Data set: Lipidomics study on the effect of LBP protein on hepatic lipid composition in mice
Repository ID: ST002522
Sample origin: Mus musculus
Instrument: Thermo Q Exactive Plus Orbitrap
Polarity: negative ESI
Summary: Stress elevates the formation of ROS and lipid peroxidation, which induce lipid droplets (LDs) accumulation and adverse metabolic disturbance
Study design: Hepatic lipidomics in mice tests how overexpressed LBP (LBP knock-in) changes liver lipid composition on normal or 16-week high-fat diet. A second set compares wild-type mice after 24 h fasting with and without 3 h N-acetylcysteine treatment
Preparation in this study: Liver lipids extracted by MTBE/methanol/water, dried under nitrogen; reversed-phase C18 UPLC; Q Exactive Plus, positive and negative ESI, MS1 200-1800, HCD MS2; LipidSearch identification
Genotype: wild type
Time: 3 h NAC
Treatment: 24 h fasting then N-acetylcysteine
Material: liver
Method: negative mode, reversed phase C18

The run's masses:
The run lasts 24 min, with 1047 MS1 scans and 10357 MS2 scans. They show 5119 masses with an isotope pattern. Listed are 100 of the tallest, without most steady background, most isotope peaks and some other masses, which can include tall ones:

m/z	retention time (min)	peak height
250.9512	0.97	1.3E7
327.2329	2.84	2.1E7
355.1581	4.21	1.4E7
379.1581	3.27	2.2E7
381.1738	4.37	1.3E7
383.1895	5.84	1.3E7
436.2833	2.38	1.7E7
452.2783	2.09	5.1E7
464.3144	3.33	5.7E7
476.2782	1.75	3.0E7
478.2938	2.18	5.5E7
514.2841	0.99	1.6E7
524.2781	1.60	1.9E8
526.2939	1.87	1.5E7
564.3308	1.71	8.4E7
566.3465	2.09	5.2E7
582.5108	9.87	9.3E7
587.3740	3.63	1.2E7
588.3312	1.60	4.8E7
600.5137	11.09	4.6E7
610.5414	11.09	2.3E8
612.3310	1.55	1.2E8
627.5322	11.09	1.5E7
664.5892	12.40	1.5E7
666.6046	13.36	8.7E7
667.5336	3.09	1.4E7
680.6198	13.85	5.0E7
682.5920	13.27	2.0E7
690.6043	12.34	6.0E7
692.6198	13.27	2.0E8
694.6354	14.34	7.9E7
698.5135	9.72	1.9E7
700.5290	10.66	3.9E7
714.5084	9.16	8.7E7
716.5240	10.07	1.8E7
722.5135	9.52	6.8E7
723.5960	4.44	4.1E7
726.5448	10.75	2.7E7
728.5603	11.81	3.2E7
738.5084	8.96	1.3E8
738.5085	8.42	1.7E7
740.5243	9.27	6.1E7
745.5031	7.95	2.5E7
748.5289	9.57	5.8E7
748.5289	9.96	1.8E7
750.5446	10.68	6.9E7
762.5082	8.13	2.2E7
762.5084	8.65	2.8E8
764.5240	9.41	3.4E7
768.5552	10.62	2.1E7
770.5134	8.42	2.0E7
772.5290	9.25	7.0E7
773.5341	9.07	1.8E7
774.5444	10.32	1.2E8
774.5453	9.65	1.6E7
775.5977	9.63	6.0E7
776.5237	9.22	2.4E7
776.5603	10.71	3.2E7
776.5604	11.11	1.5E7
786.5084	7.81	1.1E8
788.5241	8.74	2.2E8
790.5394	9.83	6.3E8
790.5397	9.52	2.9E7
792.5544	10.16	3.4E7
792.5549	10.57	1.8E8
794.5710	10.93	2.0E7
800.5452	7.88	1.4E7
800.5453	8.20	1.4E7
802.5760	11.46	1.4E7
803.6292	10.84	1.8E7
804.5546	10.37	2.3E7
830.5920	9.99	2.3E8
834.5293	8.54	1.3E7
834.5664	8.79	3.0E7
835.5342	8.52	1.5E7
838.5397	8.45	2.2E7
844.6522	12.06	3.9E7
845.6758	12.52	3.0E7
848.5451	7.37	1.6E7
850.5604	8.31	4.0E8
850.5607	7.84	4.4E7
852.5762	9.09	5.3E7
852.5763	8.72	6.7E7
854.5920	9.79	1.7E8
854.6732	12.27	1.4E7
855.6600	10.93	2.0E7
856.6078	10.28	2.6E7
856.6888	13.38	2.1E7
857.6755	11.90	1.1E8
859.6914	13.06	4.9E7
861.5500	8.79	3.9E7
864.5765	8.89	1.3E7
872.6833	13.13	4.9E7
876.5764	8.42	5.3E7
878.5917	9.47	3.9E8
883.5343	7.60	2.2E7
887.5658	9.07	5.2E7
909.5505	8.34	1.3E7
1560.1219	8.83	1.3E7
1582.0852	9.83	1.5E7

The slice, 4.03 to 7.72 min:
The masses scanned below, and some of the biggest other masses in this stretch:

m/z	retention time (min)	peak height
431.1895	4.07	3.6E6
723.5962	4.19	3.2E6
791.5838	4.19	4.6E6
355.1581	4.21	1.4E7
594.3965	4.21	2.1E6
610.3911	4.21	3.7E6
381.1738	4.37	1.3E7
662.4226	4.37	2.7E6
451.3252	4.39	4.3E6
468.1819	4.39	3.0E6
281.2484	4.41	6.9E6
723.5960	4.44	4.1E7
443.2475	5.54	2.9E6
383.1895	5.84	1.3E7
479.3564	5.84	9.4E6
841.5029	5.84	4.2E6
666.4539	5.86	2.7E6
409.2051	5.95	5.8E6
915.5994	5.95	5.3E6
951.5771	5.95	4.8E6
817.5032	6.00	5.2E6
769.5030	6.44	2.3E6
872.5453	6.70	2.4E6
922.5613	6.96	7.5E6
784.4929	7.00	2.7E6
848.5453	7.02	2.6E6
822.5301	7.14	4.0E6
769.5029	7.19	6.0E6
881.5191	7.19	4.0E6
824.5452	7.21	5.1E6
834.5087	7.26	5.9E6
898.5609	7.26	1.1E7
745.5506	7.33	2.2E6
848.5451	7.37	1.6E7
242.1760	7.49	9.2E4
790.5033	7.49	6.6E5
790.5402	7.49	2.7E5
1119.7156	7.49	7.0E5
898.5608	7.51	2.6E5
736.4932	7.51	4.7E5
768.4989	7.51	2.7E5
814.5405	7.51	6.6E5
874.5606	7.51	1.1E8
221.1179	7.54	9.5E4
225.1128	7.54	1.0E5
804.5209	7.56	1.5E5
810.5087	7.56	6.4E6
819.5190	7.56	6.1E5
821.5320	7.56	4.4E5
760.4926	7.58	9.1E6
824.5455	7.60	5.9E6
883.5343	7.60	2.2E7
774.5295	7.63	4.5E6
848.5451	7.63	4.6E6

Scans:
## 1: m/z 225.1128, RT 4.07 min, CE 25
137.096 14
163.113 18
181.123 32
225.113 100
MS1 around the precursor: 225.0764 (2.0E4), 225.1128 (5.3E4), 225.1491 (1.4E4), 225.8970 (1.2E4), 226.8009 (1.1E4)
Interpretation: Ion formula probably C12H17O4-. (p = 0.59).
Peak assignments: 225.113: C12H17O4- precursor | 181.123: C11H17O2- (loss of CO2) | 163.113: C11H15O- (loss of CH2O3)

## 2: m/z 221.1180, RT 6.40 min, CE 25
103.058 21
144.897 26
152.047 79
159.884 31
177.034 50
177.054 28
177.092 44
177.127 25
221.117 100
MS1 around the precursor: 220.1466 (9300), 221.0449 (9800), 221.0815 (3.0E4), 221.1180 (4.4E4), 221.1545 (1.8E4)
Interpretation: Ion formula probably C13H17O3-. The spectrum may be mixed.

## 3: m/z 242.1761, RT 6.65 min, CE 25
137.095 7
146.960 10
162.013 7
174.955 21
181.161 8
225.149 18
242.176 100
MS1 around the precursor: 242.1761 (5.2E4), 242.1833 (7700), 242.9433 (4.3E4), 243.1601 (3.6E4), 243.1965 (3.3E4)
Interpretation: Ion formula probably C13H24NO3-. The call may need more than this one scan.

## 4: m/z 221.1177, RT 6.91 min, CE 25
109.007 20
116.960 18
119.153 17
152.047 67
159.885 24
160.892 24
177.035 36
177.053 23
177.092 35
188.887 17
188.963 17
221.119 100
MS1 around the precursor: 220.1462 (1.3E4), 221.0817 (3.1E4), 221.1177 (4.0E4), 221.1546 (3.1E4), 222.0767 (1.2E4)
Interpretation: Ion formula probably C13H17O3-. The spectrum may be mixed.

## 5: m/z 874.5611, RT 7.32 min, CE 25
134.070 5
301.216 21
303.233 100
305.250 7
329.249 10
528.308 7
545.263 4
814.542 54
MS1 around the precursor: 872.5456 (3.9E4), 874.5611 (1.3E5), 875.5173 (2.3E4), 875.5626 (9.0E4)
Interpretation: Lipid: PC 20:4_20:4 (C48H80NO8P, [M+HCOO]-).
Peak assignments: 528.308: C27H47NO7P- | 329.249: C22H33O2- | 303.233: C20H31O2-

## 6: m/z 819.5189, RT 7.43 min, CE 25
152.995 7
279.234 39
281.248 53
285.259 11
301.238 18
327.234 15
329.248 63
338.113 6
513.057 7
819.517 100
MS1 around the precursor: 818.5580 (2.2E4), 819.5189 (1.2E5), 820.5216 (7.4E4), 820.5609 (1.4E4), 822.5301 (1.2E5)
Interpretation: phosphatidylglycerol (or its isomer BMP); PG 40:7; C46H77O10P; [M-H]-.
Peak assignments: 819.517: C46H76O10P- precursor | 329.248: C22H33O2- | 301.238: C17H33O4- | 285.259: C21H33- | 281.248: C18H33O2- | 279.234: C18H31O2- | 152.995: C3H6O5P-

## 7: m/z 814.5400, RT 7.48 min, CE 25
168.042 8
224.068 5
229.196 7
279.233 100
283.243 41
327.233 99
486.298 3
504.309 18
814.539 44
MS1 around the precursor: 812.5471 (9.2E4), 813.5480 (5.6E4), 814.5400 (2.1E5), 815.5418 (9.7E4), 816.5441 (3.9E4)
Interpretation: Ion formula C47H77NO8P-; adduct and structure open. (p = 0.99). Class: Glycerophospholipids.
Peak assignments: 814.539: C47H77NO8P- precursor | 504.309: C25H47NO7P- | 327.233: C22H31O2- | 283.243: C21H31- | 279.233: C18H31O2- | 229.196: C17H25- | 224.068: C7H15NO5P- | 168.042: C4H11NO4P-

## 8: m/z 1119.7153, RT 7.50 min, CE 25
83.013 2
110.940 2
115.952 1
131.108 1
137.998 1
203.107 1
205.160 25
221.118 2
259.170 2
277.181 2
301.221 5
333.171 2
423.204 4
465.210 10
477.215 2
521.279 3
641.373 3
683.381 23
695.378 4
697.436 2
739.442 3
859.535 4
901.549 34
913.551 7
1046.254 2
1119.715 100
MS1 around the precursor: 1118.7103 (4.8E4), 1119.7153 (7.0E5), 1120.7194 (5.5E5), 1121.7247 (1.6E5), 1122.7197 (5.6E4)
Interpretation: Likely formula C69H100O12 ([M-H]-, ion C69H99O12-).

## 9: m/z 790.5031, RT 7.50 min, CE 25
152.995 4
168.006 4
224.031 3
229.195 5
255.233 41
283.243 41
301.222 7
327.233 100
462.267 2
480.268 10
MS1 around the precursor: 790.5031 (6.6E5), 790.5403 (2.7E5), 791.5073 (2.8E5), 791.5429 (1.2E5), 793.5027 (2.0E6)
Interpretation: Likely formula C44H74NO9P ([M-H]-, ion C44H73NO9P-). (p = 0.86). Class: Glycerophospholipids.
Candidates for C44H74NO9P [M-H]-, with the chance of each: CCC=CCC=CCC=CCC=CCC=CCC=CCCC(=O)OC(COC(=O)CCCCCCCCCCCCCCC)COP(=O)(O)OCCNC=O (in silico) (9%) | CCC=CCC=CCC=CCC=CCC=CCC=CCCC(=O)OCC(COP(=O)(O)OCCNC(=O)CCCCCCCCCCCCC)OC(=O)CC (3%) | something else (88%)
Peak assignments: 327.233: C22H31O2- | 283.243: C21H31- | 255.233: C16H31O2- | 229.195: C17H25- | 152.995: C3H6O5P-

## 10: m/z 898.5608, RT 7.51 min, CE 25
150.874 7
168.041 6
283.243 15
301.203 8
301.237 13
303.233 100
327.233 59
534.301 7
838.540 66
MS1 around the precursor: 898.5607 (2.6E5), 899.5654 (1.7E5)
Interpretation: Lipid: PC 20:4_22:6 (C50H80NO8P, [M+HCOO]-).
Peak assignments: 838.540: C49H77NO8P- (loss of C2H4O2) | 327.233: C22H31O2- | 303.233: C20H31O2- | 283.243: C21H31-

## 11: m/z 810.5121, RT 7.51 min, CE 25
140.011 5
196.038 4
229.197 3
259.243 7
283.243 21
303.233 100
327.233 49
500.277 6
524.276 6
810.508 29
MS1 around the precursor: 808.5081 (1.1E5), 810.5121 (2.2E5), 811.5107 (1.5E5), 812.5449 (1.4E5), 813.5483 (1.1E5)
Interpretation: Likely formula C47H74NO8P ([M-H]-, ion C47H73NO8P-). (p = 0.99). Class: Glycerophospholipids.
Peak assignments: 810.508: C47H73NO8P- precursor | 500.277: C25H43NO7P- | 327.233: C22H31O2- | 303.233: C20H31O2- | 283.243: C21H31- | 259.243: C19H31- | 196.038: C5H11NO5P- | 140.011: C2H7NO4P-

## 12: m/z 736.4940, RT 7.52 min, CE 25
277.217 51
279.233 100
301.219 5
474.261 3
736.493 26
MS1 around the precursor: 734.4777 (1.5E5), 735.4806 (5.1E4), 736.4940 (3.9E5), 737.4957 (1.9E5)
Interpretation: [M-H]- of PE 18:2_18:3, C41H72NO8P (rule-based lipid annotation).
Peak assignments: 736.493: C41H71NO8P- precursor | 279.233: C18H31O2- | 277.217: C18H29O2-

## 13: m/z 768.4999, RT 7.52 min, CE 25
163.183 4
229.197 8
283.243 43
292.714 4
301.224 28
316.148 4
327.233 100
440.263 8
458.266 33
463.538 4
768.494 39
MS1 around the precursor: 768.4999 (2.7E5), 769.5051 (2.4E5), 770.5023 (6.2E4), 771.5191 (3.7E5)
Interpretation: Likely the lipid PE O-40:10 (C45H72NO7P, [M-H]-). (p = 0.79).
Peak assignments: 768.494: C45H71NO7P- precursor | 458.266: C23H41NO6P- | 327.233: C22H31O2- | 283.243: C21H31-

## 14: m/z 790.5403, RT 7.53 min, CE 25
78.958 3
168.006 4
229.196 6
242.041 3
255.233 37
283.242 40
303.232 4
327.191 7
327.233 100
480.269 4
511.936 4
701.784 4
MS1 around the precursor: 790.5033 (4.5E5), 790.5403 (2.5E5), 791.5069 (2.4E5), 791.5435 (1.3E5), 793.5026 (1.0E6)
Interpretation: Likely formula C45H78NO8P ([M-H]-, ion C45H77NO8P-). (p = 0.95). Class: Glycerophospholipids.
Candidates for C45H78NO8P [M-H]-, with the chance of each: PE-NMe2(16:0/22:6(4Z,7Z,10Z,13Z,16Z,19Z)), CCC=CCC=CCC=CCC=CCC=CCC=CCCC(=O)OC(COC(=O)CCCCCCCCCCCCCCC)COP(=O)(O)OCCN(C)C (19%) | PE-NMe2(22:6(4Z,7Z,10Z,13Z,16Z,19Z)/16:0), CCC=CCC=CCC=CCC=CCC=CCC=CCCC(=O)OCC(COP(=O)(O)OCCN(C)C)OC(=O)CCCCCCCCCCCCCCC (19%) | something else (62%)
Peak assignments: 327.233: C22H31O2- | 303.232: C20H31O2- | 283.242: C21H31- | 255.233: C16H31O2- | 229.196: C17H25-

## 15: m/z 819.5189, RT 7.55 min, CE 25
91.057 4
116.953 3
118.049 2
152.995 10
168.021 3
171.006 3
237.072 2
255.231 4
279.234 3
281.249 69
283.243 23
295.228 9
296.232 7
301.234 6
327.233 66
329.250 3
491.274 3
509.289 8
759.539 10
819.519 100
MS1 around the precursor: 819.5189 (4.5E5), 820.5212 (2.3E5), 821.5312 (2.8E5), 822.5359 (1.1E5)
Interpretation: The fragments point to phosphatidylglycerol (or its isomer BMP): PG 18:1_22:6, C46H77O10P, [M-H]-.
Peak assignments: 819.519: C46H76O10P- precursor | 509.289: C24H46O9P- | 327.233: C22H31O2- | 295.228: C18H31O3- | 283.243: C21H31- | 281.249: C18H33O2- | 171.006: C3H8O6P- | 152.995: C3H6O5P-

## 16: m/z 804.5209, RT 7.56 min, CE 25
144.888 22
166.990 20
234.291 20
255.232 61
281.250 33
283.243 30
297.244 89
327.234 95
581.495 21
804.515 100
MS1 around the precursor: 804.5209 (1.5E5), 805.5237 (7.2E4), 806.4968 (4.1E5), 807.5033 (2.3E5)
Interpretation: Ion formula probably C45H75NO9P-. (p = 0.59).
Peak assignments: 804.515: C45H75NO9P- precursor | 581.495: C39H65O3- | 327.234: C22H31O2- | 297.244: C18H33O3- | 283.243: C21H31- | 255.232: C16H31O2- | 166.990: C7H4O3P-

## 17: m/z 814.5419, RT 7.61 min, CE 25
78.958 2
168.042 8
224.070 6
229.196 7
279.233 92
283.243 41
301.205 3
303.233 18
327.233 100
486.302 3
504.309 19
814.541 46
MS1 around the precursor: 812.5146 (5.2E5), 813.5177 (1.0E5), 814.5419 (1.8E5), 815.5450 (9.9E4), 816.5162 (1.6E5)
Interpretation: Ion formula C47H77NO8P-; adduct and structure open. (p = 0.99). Class: Glycerophospholipids.
Peak assignments: 814.541: C47H77NO8P- precursor | 504.309: C25H47NO7P- | 327.233: C22H31O2- | 303.233: C20H31O2- | 283.243: C21H31- | 279.233: C18H31O2- | 229.196: C17H25- | 224.070: C7H15NO5P-

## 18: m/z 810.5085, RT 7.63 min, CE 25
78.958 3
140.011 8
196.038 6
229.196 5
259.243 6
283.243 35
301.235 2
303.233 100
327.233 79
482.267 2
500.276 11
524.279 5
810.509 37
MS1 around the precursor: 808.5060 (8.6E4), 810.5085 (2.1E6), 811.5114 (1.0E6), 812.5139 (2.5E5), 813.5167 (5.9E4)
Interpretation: Level 3: PE 20:4_22:6 | C47H74NO8P | [M-H]-.
Peak assignments: 810.509: C47H73NO8P- precursor | 524.279: C27H43NO7P- | 500.276: C25H43NO7P- | 327.233: C22H31O2- | 303.233: C20H31O2- | 283.243: C21H31- | 259.243: C19H31- | 229.196: C17H25- | 196.038: C5H11NO5P- | 140.011: C2H7NO4P-

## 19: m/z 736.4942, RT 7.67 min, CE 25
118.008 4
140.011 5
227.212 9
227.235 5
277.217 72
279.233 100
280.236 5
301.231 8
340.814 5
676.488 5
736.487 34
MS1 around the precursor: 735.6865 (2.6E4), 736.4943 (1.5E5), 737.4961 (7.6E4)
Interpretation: Level 3: PE 18:2_18:3 | C41H72NO8P | [M-H]-.
Peak assignments: 736.487: C41H71NO8P- precursor | 279.233: C18H31O2- | 277.217: C18H29O2- | 140.011: C2H7NO4P-

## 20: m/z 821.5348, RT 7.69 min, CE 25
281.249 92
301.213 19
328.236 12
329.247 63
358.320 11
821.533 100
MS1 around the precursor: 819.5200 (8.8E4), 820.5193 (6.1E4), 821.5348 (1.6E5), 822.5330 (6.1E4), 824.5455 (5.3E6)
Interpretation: Ion formula C46H78O10P-; adduct and structure open.

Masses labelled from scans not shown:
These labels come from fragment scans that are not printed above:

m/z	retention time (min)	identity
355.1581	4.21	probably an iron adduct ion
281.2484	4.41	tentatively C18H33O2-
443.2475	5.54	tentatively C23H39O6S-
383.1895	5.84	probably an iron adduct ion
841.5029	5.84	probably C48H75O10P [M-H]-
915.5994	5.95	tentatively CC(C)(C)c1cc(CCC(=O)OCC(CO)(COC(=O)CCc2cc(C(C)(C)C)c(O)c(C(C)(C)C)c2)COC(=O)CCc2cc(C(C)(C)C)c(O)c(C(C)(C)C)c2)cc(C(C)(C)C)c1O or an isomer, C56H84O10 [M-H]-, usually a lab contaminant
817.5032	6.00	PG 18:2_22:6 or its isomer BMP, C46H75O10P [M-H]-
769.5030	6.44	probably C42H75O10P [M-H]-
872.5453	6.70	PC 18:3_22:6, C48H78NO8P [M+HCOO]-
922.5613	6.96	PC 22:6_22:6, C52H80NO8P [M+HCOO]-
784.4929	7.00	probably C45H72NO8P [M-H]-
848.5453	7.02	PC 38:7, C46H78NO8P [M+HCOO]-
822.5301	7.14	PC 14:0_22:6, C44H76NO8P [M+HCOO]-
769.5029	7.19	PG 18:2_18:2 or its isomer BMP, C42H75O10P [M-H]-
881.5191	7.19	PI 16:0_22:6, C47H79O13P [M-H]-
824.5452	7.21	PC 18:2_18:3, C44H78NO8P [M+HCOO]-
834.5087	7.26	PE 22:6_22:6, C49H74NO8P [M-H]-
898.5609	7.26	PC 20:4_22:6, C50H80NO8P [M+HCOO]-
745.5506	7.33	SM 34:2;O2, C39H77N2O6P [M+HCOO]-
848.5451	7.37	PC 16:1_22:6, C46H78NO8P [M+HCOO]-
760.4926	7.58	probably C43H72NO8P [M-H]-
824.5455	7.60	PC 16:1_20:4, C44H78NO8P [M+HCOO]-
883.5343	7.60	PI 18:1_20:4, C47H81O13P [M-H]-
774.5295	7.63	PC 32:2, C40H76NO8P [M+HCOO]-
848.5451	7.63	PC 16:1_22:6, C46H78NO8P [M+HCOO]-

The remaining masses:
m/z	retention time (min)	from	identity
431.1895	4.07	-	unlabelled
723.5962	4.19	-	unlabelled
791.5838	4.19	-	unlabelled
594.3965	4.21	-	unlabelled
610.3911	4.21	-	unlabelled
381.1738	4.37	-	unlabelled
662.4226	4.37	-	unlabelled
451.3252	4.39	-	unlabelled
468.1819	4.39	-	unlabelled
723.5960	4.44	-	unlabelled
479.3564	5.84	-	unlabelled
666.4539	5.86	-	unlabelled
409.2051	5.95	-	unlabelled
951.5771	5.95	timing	probably [M+Cl]- of the molecule that gives 915.5994 (C56H84O10), usually a lab contaminant
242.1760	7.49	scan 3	tentatively C13H24NO3-
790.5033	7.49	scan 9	probably C44H74NO9P [M-H]-
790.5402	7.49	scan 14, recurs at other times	probably C45H78NO8P [M-H]- (perhaps background, or a peak's tail)
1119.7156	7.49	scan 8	probably C69H100O12 [M-H]-
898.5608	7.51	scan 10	PC 20:4_22:6, C50H80NO8P [M+HCOO]-
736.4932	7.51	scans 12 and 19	PE 18:2_18:3, C41H72NO8P [M-H]-
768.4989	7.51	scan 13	likely PE O-40:10, C45H72NO7P [M-H]-
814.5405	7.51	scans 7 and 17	C47H77NO8P-
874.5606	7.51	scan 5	PC 20:4_20:4, C48H80NO8P [M+HCOO]-
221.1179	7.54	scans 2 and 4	tentatively C13H17O3- (the spectrum may be mixed)
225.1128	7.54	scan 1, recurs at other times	tentatively C12H17O4- (perhaps background, or a peak's tail)
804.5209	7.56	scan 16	tentatively C45H75NO9P-
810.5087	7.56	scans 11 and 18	PE 20:4_22:6, C47H74NO8P [M-H]-
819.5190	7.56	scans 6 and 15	PG 40:7 or its isomer BMP, C46H77O10P [M-H]-
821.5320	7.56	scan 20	probably C46H78O10P-

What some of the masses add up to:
- At 5.95 min, 2 masses probably come from one molecule, tentatively CC(C)(C)c1cc(CCC(=O)OCC(CO)(COC(=O)CCc2cc(C(C)(C)C)c(O)c(C(C)(C)C)c2)COC(=O)CCc2cc(C(C)(C)C)c(O)c(C(C)(C)C)c2)cc(C(C)(C)C)c1O or an isomer (C56H84O10), usually a lab contaminant: 915.5994 [M-H]- and 951.5771 [M+Cl]-.